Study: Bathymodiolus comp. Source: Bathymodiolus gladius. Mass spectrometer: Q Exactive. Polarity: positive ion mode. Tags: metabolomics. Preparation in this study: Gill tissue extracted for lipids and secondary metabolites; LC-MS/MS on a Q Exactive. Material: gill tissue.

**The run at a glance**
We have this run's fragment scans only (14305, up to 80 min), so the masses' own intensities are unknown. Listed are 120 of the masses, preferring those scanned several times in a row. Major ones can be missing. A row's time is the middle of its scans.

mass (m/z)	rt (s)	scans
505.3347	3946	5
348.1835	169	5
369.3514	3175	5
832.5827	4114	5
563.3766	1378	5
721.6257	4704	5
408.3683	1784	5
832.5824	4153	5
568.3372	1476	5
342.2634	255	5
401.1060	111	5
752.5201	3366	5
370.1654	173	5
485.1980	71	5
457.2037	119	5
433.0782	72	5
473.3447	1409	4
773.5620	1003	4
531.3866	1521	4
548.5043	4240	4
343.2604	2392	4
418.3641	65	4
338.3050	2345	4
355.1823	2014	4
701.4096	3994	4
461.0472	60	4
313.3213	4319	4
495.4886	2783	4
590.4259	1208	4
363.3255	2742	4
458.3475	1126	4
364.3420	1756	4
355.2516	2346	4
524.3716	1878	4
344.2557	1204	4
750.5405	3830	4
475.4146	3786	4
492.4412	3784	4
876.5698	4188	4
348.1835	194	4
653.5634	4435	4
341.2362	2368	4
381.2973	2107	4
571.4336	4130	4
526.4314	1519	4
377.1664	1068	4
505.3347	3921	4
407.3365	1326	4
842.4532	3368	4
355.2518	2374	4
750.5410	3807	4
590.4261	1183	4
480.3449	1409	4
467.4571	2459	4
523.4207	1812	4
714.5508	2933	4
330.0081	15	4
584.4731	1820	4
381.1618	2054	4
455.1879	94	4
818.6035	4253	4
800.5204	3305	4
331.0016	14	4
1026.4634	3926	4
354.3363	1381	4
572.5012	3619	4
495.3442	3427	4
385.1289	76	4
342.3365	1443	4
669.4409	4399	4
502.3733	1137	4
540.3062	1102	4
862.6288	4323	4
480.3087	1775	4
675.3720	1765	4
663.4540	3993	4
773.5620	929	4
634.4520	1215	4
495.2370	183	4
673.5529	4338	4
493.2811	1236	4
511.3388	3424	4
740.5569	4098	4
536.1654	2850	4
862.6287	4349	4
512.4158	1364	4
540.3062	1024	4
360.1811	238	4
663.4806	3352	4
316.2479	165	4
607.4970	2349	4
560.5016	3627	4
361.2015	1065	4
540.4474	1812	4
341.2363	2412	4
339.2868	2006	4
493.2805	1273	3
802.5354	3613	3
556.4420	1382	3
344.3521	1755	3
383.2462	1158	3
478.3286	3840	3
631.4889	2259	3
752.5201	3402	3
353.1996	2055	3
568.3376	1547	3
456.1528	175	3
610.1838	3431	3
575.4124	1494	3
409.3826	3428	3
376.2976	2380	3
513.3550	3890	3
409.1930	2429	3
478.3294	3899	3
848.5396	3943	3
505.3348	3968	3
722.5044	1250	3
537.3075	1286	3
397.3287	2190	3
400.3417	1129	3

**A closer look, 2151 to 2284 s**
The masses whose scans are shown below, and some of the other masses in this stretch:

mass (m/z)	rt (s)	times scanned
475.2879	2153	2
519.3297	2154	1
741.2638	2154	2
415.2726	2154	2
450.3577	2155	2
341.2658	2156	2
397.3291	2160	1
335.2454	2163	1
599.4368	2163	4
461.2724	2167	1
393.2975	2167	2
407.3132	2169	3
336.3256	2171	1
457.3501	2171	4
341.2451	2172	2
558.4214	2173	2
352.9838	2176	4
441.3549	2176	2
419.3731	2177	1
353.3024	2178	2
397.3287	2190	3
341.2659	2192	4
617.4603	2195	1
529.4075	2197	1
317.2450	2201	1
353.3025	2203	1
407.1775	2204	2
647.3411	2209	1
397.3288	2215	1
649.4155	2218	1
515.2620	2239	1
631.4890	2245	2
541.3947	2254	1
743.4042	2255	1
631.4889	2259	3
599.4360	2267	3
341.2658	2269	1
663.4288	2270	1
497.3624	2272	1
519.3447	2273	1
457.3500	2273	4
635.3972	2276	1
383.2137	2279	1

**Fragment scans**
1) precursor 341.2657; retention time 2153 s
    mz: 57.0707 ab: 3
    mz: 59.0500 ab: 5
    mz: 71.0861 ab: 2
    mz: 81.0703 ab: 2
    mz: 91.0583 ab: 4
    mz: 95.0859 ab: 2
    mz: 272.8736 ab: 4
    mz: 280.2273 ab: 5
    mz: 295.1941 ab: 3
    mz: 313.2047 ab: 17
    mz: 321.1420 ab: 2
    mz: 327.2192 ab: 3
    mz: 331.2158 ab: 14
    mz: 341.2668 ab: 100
By mass alone: 95.0859 C7H11+, 81.0703 C6H9+, 71.0861 C5H11+. No confident formula. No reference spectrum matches.

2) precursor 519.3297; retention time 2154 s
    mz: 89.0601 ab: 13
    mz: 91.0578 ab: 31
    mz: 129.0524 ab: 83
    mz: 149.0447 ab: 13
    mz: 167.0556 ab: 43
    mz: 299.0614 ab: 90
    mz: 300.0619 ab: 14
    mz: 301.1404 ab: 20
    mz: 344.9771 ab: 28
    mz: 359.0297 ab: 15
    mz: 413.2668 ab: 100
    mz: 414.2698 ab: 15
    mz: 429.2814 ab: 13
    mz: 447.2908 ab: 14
By mass alone: 149.0447 C5H9O5+, 89.0601 C4H9O2+. No confident formula. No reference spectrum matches.

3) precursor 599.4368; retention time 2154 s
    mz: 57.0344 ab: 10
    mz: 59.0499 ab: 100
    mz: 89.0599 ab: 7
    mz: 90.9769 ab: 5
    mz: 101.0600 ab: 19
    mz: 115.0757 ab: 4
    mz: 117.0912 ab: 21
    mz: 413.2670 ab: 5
[M+H]+ of C30H62O11; a weak lead is CC(O)COC(C)COC(C)COC(C)COC(C)COCC(C)OCC(C)OCC(C)OCC(C)OCC(C)O or something close to it.
Fragment ions:
- 57.0344 C3H5O+
- 59.0499 C3H7O+
- 89.0599 C4H9O2+
- 101.0600 C5H9O2+
- 115.0757 C6H11O2+
- 117.0912 C6H13O2+

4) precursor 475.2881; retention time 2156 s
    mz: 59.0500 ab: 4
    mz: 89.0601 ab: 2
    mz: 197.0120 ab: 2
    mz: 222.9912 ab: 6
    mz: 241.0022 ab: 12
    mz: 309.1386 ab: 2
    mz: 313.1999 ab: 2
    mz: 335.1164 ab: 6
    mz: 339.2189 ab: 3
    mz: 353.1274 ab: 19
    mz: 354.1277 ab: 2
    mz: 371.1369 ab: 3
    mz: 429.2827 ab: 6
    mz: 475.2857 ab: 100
By mass alone: 89.0601 C4H9O2+. No confident formula. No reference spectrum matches.

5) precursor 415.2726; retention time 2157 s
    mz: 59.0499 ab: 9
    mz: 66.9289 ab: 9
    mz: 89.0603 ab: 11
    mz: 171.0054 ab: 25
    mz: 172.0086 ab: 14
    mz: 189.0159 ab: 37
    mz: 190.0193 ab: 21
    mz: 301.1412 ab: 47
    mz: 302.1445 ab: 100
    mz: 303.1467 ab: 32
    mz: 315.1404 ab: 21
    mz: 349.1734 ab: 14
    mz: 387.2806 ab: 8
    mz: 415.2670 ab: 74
By mass alone: 89.0603 C4H9O2+. No confident formula. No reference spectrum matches.

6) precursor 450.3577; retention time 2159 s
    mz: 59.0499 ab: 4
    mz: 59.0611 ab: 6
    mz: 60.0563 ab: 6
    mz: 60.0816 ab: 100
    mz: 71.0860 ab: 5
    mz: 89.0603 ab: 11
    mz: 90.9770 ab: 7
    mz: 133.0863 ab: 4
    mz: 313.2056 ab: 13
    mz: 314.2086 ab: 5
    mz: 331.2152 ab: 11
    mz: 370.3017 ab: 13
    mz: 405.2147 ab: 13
By mass alone: 89.0603 C4H9O2+, 59.0611 C2H7N2+. No confident formula. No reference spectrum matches.

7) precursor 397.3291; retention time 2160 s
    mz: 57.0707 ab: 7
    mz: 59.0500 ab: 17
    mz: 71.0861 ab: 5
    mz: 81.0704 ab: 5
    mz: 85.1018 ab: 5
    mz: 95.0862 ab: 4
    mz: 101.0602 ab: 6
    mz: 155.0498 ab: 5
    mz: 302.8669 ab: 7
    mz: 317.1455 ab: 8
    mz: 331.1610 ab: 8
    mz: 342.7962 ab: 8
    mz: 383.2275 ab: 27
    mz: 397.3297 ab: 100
By mass alone: 101.0602 C5H9O2+, 95.0862 C7H11+, 85.1018 C6H13+, 81.0704 C6H9+, 71.0861 C5H11+. No confident formula. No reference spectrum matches.

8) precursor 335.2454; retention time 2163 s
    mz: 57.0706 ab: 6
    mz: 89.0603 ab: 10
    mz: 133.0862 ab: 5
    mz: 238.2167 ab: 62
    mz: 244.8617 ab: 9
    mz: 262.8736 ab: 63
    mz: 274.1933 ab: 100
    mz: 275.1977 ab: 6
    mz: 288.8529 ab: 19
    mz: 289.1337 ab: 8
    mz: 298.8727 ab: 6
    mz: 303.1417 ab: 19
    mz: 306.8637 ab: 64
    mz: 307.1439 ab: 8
By mass alone: 133.0862 C6H13O3+, 89.0603 C4H9O2+. No confident formula. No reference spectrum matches.

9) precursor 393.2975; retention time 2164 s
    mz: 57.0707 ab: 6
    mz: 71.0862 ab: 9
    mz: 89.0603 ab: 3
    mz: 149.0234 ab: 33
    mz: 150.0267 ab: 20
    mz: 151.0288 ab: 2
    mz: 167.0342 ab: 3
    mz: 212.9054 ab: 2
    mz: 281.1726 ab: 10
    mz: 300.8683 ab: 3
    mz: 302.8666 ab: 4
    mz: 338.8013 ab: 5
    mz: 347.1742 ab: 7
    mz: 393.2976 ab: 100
Ion C22H42NaO4+, likely [M+Na]+ of C22H42O4; structure open.

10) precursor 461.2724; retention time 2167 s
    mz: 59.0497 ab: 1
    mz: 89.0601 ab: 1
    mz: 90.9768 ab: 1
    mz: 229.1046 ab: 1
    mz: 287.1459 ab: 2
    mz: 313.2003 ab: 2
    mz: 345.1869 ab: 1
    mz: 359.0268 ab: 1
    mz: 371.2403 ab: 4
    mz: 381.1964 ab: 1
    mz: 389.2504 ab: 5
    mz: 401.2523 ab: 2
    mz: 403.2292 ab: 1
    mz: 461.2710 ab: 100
Best ion formula, uncertain: C21H42NaO9+. This scan alone may not settle the call.

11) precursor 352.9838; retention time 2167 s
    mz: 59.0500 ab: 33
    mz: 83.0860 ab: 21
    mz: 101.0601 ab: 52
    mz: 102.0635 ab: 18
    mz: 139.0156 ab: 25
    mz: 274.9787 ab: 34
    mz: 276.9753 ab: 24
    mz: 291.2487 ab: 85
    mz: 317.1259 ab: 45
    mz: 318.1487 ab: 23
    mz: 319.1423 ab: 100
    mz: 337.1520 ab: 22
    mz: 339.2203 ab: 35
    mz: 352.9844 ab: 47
By mass alone: 101.0601 C5H9O2+, 83.0860 C6H11+. No confident formula. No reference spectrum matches.

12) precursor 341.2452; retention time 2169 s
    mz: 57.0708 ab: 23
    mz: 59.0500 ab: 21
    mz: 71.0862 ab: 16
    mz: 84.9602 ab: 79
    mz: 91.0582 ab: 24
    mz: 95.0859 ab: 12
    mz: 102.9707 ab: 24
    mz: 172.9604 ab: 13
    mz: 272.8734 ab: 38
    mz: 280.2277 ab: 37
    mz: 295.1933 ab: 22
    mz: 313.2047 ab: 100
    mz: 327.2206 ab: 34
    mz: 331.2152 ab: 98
Best ion formula, uncertain: C21H34NaO2+. This ion alone may not settle the call.

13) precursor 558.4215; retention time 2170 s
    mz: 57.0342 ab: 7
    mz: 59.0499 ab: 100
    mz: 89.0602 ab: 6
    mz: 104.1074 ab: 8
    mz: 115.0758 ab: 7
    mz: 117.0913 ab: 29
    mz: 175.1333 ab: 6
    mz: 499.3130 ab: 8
Tentatively PPG (9), CC(O)COC(C)COC(C)COC(C)COC(C)COC(C)COC(C)COC(C)COC(C)CO (C27H56O10, [M+NH4]+). Likely class: Organooxygen compounds.
Fragment ions:
- 57.0342 C3H5O+
- 59.0499 C3H7O+
- 89.0602 C4H9O2+
- 115.0758 C6H11O2+
- 117.0913 C6H13O2+
- 175.1333 C9H19O3+
Ranked candidates for C27H56O10 [M+NH4]+:
- PPG (9), CC(O)COC(C)COC(C)COC(C)COC(C)COC(C)COC(C)COC(C)COC(C)CO 58%
- none of these 42%

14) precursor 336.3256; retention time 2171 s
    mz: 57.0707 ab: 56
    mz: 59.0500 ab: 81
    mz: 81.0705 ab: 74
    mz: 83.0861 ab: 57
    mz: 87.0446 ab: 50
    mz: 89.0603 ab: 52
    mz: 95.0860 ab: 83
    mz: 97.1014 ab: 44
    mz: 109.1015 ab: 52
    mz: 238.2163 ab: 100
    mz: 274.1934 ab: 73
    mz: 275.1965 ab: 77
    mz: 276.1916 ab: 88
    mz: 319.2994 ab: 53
Best ion formula, uncertain: C22H42NO+. This scan alone may not settle the call.
Fragment ions:
- 57.0707 C4H9+
- 59.0500 C3H7O+
- 81.0705 C6H9+
- 83.0861 C6H11+
- 95.0860 C7H11+
- 97.1014 C7H13+
- 109.1015 C8H13+

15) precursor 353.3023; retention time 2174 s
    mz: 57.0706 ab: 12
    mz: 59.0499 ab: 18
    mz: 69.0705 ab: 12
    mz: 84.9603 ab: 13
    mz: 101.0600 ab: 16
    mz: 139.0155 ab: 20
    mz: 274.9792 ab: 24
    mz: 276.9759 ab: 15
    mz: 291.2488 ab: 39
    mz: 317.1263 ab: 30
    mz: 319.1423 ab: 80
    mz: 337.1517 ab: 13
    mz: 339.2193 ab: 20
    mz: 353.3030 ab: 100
By mass alone: 101.0600 C5H9O2+, 69.0705 C5H9+. No confident formula. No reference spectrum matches.

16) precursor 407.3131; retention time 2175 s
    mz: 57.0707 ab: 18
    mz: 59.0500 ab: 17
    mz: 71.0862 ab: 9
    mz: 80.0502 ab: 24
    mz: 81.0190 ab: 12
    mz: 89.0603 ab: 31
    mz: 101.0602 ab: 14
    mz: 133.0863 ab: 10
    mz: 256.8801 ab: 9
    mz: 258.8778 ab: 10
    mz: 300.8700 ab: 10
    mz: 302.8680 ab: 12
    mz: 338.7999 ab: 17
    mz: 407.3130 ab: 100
Probably MG 20:1, C23H44O4, as [M+Na]+. This ion alone may not settle the call.
Fragment ions:
- 57.0707 C4H9+
- 59.0500 C3H7O+
- 71.0862 C5H11+
- 101.0602 C5H9O2+
- 407.3130 C23H44NaO4+ precursor

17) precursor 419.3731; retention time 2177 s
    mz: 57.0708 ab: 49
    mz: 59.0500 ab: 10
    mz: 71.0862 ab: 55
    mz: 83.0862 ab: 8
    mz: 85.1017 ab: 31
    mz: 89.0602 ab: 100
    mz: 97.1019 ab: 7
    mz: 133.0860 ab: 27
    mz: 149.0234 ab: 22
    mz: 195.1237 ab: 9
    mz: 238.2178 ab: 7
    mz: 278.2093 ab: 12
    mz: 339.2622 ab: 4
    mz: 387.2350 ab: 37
Ion C24H51O5+, likely [M+H]+ of C24H50O5; structure open. Likely class: Organooxygen compounds.
Fragment ions:
- 57.0708 C4H9+
- 59.0500 C3H7O+
- 71.0862 C5H11+
- 83.0862 C6H11+
- 85.1017 C6H13+
- 97.1019 C7H13+
- 195.1237 C8H19O5+
Ranked candidates for C24H50O5 [M+H]+:
- 2-[2-[2-(2-hexadecoxyethoxy)ethoxy]ethoxy]ethanol, CCCCCCCCCCCCCCCCOCCOCCOCCOCCO 49%
- none of these 51%

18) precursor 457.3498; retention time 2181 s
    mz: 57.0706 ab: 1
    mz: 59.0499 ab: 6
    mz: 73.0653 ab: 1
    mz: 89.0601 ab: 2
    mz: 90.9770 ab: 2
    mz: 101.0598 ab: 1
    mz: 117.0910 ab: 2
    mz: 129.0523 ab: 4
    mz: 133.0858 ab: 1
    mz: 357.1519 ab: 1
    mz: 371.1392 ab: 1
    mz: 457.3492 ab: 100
By mass alone: 117.0910 C6H13O2+, 101.0598 C5H9O2+, 89.0601 C4H9O2+, 73.0653 C4H9O+. Often a marker: 89.0601 (polyethylene glycol unit); isomers are possible. No confident formula. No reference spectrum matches.

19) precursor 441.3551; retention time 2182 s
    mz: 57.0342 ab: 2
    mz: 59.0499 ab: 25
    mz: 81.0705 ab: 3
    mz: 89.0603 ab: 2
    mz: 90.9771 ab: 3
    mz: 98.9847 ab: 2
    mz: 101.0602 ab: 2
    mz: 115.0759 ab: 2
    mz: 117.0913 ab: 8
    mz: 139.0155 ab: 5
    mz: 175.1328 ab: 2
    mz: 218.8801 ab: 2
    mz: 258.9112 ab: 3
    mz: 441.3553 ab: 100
Appears at about the same time as scan 17, and together they fit one molecule, C24H50O5, as [M+H]+ there and [M+Na]+ here. The ion is then C24H50NaO5+.
Fragment ions:
- 57.0342 C3H5O+
- 59.0499 C3H7O+
- 81.0705 C6H9+
- 101.0602 C5H9O2+
- 115.0759 C6H11O2+
- 117.0913 C6H13O2+
- 175.1328 C9H19O3+
- 441.3553 C24H50NaO5+ precursor

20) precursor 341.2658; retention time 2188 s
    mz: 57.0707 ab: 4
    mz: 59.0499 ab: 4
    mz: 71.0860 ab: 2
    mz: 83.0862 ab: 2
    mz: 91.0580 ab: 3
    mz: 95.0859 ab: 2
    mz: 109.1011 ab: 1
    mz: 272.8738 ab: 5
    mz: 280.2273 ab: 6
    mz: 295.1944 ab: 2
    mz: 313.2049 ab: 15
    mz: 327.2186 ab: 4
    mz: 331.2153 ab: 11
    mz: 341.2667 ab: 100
By mass alone: 109.1011 C8H13+, 95.0859 C7H11+, 83.0862 C6H11+, 71.0860 C5H11+. No confident formula. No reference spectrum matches.

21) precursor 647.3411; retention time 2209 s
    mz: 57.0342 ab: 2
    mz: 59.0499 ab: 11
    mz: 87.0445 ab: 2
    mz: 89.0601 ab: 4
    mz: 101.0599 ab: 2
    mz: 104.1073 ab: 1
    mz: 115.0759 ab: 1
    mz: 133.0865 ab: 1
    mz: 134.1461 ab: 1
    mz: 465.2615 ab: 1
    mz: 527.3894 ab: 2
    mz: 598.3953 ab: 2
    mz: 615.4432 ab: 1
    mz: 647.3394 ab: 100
By mass alone: 133.0865 C6H13O3+, 115.0759 C6H11O2+, 104.1073 C5H14NO+, 101.0599 C5H9O2+, 89.0601 C4H9O2+, 87.0445 C4H7O2+. Often a marker: 89.0601 (polyethylene glycol unit); isomers are possible. No confident formula. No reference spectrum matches.

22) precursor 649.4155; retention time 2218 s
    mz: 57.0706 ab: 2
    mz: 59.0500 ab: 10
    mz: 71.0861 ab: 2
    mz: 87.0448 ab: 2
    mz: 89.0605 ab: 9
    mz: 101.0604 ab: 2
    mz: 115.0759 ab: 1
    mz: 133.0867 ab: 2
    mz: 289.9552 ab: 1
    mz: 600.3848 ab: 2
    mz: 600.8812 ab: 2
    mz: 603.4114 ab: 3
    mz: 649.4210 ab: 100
Neutral losses: CH2O2 to 603.4114. By mass alone: 133.0867 C6H13O3+, 115.0759 C6H11O2+, 101.0604 C5H9O2+, 89.0605 C4H9O2+, 87.0448 C4H7O2+, 71.0861 C5H11+. Often a marker: 133.0867 (polyethylene glycol unit), 89.0605 (polyethylene glycol unit); isomers are possible. No confident formula. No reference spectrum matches.

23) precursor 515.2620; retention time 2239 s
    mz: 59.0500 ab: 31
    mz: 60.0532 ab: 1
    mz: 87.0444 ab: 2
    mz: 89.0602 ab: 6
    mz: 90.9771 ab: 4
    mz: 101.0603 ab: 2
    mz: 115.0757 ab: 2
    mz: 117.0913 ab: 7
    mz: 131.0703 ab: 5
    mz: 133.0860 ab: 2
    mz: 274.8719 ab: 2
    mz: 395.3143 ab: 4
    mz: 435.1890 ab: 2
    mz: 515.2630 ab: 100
By mass alone: 133.0860 C6H13O3+, 131.0703 C6H11O3+, 117.0913 C6H13O2+, 115.0757 C6H11O2+, 101.0603 C5H9O2+, 89.0602 C4H9O2+, 87.0444 C4H7O2+. Often a marker: 89.0602 (polyethylene glycol unit); isomers are possible. No confident formula. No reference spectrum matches.

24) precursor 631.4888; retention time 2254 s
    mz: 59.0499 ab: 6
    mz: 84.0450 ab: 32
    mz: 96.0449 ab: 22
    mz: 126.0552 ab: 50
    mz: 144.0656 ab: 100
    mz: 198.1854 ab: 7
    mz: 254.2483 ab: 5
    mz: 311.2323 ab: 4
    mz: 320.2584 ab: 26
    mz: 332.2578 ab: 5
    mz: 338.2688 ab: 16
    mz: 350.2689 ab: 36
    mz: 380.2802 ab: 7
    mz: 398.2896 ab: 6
By mass alone: 144.0656 C6H10NO3+, 126.0552 C6H8NO2+, 96.0449 C5H6NO+, 84.0450 C4H6NO+. Often a marker: 84.0450 (glutamate or glutamine fragment); isomers are possible. No confident formula. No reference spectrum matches.

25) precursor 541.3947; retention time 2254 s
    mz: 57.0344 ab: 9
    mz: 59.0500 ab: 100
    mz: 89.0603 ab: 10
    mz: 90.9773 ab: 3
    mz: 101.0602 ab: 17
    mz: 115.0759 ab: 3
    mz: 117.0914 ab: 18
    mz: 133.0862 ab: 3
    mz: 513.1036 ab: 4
[M+H]+ of C27H56O10; probably PPG (9), CC(O)COC(C)COC(C)COC(C)COC(C)COC(C)COC(C)COC(C)COC(C)CO or a near isomer. Likely class: Organooxygen compounds.
Fragment ions:
- 57.0344 C3H5O+
- 59.0500 C3H7O+
- 89.0603 C4H9O2+
- 101.0602 C5H9O2+
- 117.0914 C6H13O2+
Ranked candidates for C27H56O10 [M+H]+:
- PPG (9), CC(O)COC(C)COC(C)COC(C)COC(C)COC(C)COC(C)COC(C)COC(C)CO 36%
- none of these 64%

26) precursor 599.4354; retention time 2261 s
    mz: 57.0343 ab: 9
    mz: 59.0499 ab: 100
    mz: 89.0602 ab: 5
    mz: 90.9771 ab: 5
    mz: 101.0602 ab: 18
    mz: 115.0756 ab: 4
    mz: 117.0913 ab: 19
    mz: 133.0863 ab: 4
[M+H]+ of C30H62O11; a weak lead is CC(O)COC(C)COC(C)COC(C)COC(C)COCC(C)OCC(C)OCC(C)OCC(C)OCC(C)O or something close to it.
Fragment ions:
- 57.0343 C3H5O+
- 59.0499 C3H7O+
- 89.0602 C4H9O2+
- 101.0602 C5H9O2+
- 117.0913 C6H13O2+

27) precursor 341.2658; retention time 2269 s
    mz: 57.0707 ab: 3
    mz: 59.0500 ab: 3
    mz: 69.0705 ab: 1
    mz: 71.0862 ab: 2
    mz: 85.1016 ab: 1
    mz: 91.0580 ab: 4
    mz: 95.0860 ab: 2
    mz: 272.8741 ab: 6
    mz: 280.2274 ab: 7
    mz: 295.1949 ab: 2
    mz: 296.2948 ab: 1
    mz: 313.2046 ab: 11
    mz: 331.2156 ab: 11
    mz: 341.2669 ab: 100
By mass alone: 95.0860 C7H11+, 85.1016 C6H13+, 71.0862 C5H11+, 69.0705 C5H9+. No confident formula. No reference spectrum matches.

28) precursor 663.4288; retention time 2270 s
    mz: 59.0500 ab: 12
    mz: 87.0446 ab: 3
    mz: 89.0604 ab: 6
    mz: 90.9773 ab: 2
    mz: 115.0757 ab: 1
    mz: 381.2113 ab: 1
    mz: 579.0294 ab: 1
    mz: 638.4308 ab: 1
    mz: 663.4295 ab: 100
By mass alone: 115.0757 C6H11O2+, 89.0604 C4H9O2+, 87.0446 C4H7O2+. Often a marker: 89.0604 (polyethylene glycol unit); isomers are possible. No confident formula. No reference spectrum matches.

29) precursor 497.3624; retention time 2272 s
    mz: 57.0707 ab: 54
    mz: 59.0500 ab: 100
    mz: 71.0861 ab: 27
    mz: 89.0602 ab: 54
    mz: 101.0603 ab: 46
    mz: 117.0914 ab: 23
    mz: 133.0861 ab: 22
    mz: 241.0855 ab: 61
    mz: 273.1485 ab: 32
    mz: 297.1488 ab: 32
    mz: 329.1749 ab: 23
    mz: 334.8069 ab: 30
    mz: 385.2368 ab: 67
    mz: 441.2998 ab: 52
By mass alone: 133.0861 C6H13O3+, 117.0914 C6H13O2+, 101.0603 C5H9O2+, 89.0602 C4H9O2+, 71.0861 C5H11+. Often a marker: 133.0861 (polyethylene glycol unit), 89.0602 (polyethylene glycol unit); isomers are possible. No confident formula. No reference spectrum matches.

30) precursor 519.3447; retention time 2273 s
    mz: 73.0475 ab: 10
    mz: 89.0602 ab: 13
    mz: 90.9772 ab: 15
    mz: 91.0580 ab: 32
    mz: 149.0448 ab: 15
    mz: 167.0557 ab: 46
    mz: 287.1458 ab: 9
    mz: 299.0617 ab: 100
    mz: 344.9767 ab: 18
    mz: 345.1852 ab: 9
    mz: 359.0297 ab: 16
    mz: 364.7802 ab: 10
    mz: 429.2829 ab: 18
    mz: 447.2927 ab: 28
Reads as siloxane background ion.

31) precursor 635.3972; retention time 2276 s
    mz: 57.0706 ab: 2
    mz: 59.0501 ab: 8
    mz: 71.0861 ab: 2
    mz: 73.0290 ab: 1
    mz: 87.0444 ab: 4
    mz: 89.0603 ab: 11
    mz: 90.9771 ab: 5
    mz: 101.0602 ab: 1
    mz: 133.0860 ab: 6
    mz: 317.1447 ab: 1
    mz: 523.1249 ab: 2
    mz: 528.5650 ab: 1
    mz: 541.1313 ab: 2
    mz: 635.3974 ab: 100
By mass alone: 133.0860 C6H13O3+, 101.0602 C5H9O2+, 89.0603 C4H9O2+, 87.0444 C4H7O2+, 73.0290 C3H5O2+, 71.0861 C5H11+, 57.0706 C4H9+. Often a marker: 133.0860 (polyethylene glycol unit), 89.0603 (polyethylene glycol unit); isomers are possible. No confident formula. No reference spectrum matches.

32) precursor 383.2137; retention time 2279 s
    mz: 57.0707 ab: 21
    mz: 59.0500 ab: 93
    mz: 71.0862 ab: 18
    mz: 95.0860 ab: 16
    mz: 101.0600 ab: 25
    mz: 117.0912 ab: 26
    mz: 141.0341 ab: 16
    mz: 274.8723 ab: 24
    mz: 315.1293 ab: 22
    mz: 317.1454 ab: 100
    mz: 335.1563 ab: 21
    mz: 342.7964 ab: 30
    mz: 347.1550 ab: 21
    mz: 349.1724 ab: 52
By mass alone: 117.0912 C6H13O2+, 101.0600 C5H9O2+, 95.0860 C7H11+, 71.0862 C5H11+. No confident formula. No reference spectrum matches.

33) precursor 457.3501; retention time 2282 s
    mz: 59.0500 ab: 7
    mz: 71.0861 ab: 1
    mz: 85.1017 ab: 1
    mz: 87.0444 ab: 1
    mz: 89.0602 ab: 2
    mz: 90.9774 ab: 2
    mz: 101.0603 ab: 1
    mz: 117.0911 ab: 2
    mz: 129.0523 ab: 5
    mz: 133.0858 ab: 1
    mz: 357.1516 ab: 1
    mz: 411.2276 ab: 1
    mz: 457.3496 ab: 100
By mass alone: 117.0911 C6H13O2+, 101.0603 C5H9O2+, 89.0602 C4H9O2+, 87.0444 C4H7O2+, 85.1017 C6H13+, 71.0861 C5H11+. Often a marker: 89.0602 (polyethylene glycol unit); isomers are possible. No confident formula. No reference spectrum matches.

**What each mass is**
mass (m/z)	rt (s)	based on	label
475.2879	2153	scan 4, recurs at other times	unlabelled (perhaps background, or a peak's tail)
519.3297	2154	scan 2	unlabelled
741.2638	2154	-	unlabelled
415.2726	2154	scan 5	unlabelled
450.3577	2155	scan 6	unlabelled
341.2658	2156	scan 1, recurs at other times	unlabelled (perhaps background, or a peak's tail)
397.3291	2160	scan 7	unlabelled
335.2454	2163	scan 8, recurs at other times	unlabelled (perhaps background, or a peak's tail)
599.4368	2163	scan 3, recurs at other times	tentatively CC(O)COC(C)COC(C)COC(C)COC(C)COCC(C)OCC(C)OCC(C)OCC(C)OCC(C)O or an isomer, C30H62O11 [M+H]+, usually a lab contaminant (perhaps background, or a peak's tail)
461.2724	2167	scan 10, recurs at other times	tentatively C21H42NaO9+ (perhaps background, or a peak's tail)
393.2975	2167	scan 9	probably C22H42O4 [M+Na]+
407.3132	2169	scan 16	likely MG 20:1, C23H44O4 [M+Na]+
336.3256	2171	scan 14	tentatively C22H42NO+
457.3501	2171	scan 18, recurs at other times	unlabelled (perhaps background, or a peak's tail)
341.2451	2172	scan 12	tentatively C21H34NaO2+
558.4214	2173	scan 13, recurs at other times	tentatively PPG (9), C27H56O10 [M+NH4]+, usually a lab contaminant (perhaps background, or a peak's tail)
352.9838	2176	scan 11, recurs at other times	unlabelled (perhaps background, or a peak's tail)
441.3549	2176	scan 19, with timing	probably [M+Na]+ of the molecule that gives 419.3731 (C24H50O5)
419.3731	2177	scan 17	probably C24H50O5 [M+H]+
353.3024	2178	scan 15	unlabelled
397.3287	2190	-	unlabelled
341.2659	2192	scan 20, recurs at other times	unlabelled (perhaps background, or a peak's tail)
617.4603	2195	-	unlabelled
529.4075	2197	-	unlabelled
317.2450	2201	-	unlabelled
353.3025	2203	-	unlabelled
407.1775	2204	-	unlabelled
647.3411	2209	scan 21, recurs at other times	unlabelled (perhaps background, or a peak's tail)
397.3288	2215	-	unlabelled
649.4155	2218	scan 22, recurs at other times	unlabelled (perhaps background, or a peak's tail)
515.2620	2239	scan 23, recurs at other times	unlabelled (perhaps background, or a peak's tail)
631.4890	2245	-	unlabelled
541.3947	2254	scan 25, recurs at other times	likely PPG (9) or an isomer, C27H56O10 [M+H]+, usually a lab contaminant (perhaps background, or a peak's tail)
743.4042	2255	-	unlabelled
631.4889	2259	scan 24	unlabelled
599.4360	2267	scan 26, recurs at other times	tentatively CC(O)COC(C)COC(C)COC(C)COC(C)COCC(C)OCC(C)OCC(C)OCC(C)OCC(C)O or an isomer, C30H62O11 [M+H]+, usually a lab contaminant (perhaps background, or a peak's tail)
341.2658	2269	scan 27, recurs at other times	unlabelled (perhaps background, or a peak's tail)
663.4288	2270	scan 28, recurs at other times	unlabelled (perhaps background, or a peak's tail)
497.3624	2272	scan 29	unlabelled
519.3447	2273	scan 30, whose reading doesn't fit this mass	unlabelled
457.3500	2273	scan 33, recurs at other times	unlabelled (perhaps background, or a peak's tail)
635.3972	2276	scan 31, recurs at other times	unlabelled (perhaps background, or a peak's tail)
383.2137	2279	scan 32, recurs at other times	unlabelled (perhaps background, or a peak's tail)

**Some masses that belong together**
- At 2177 s, 2 masses probably come from one molecule, C24H50O5: 419.3731 [M+H]+ and 441.3549 [M+Na]+.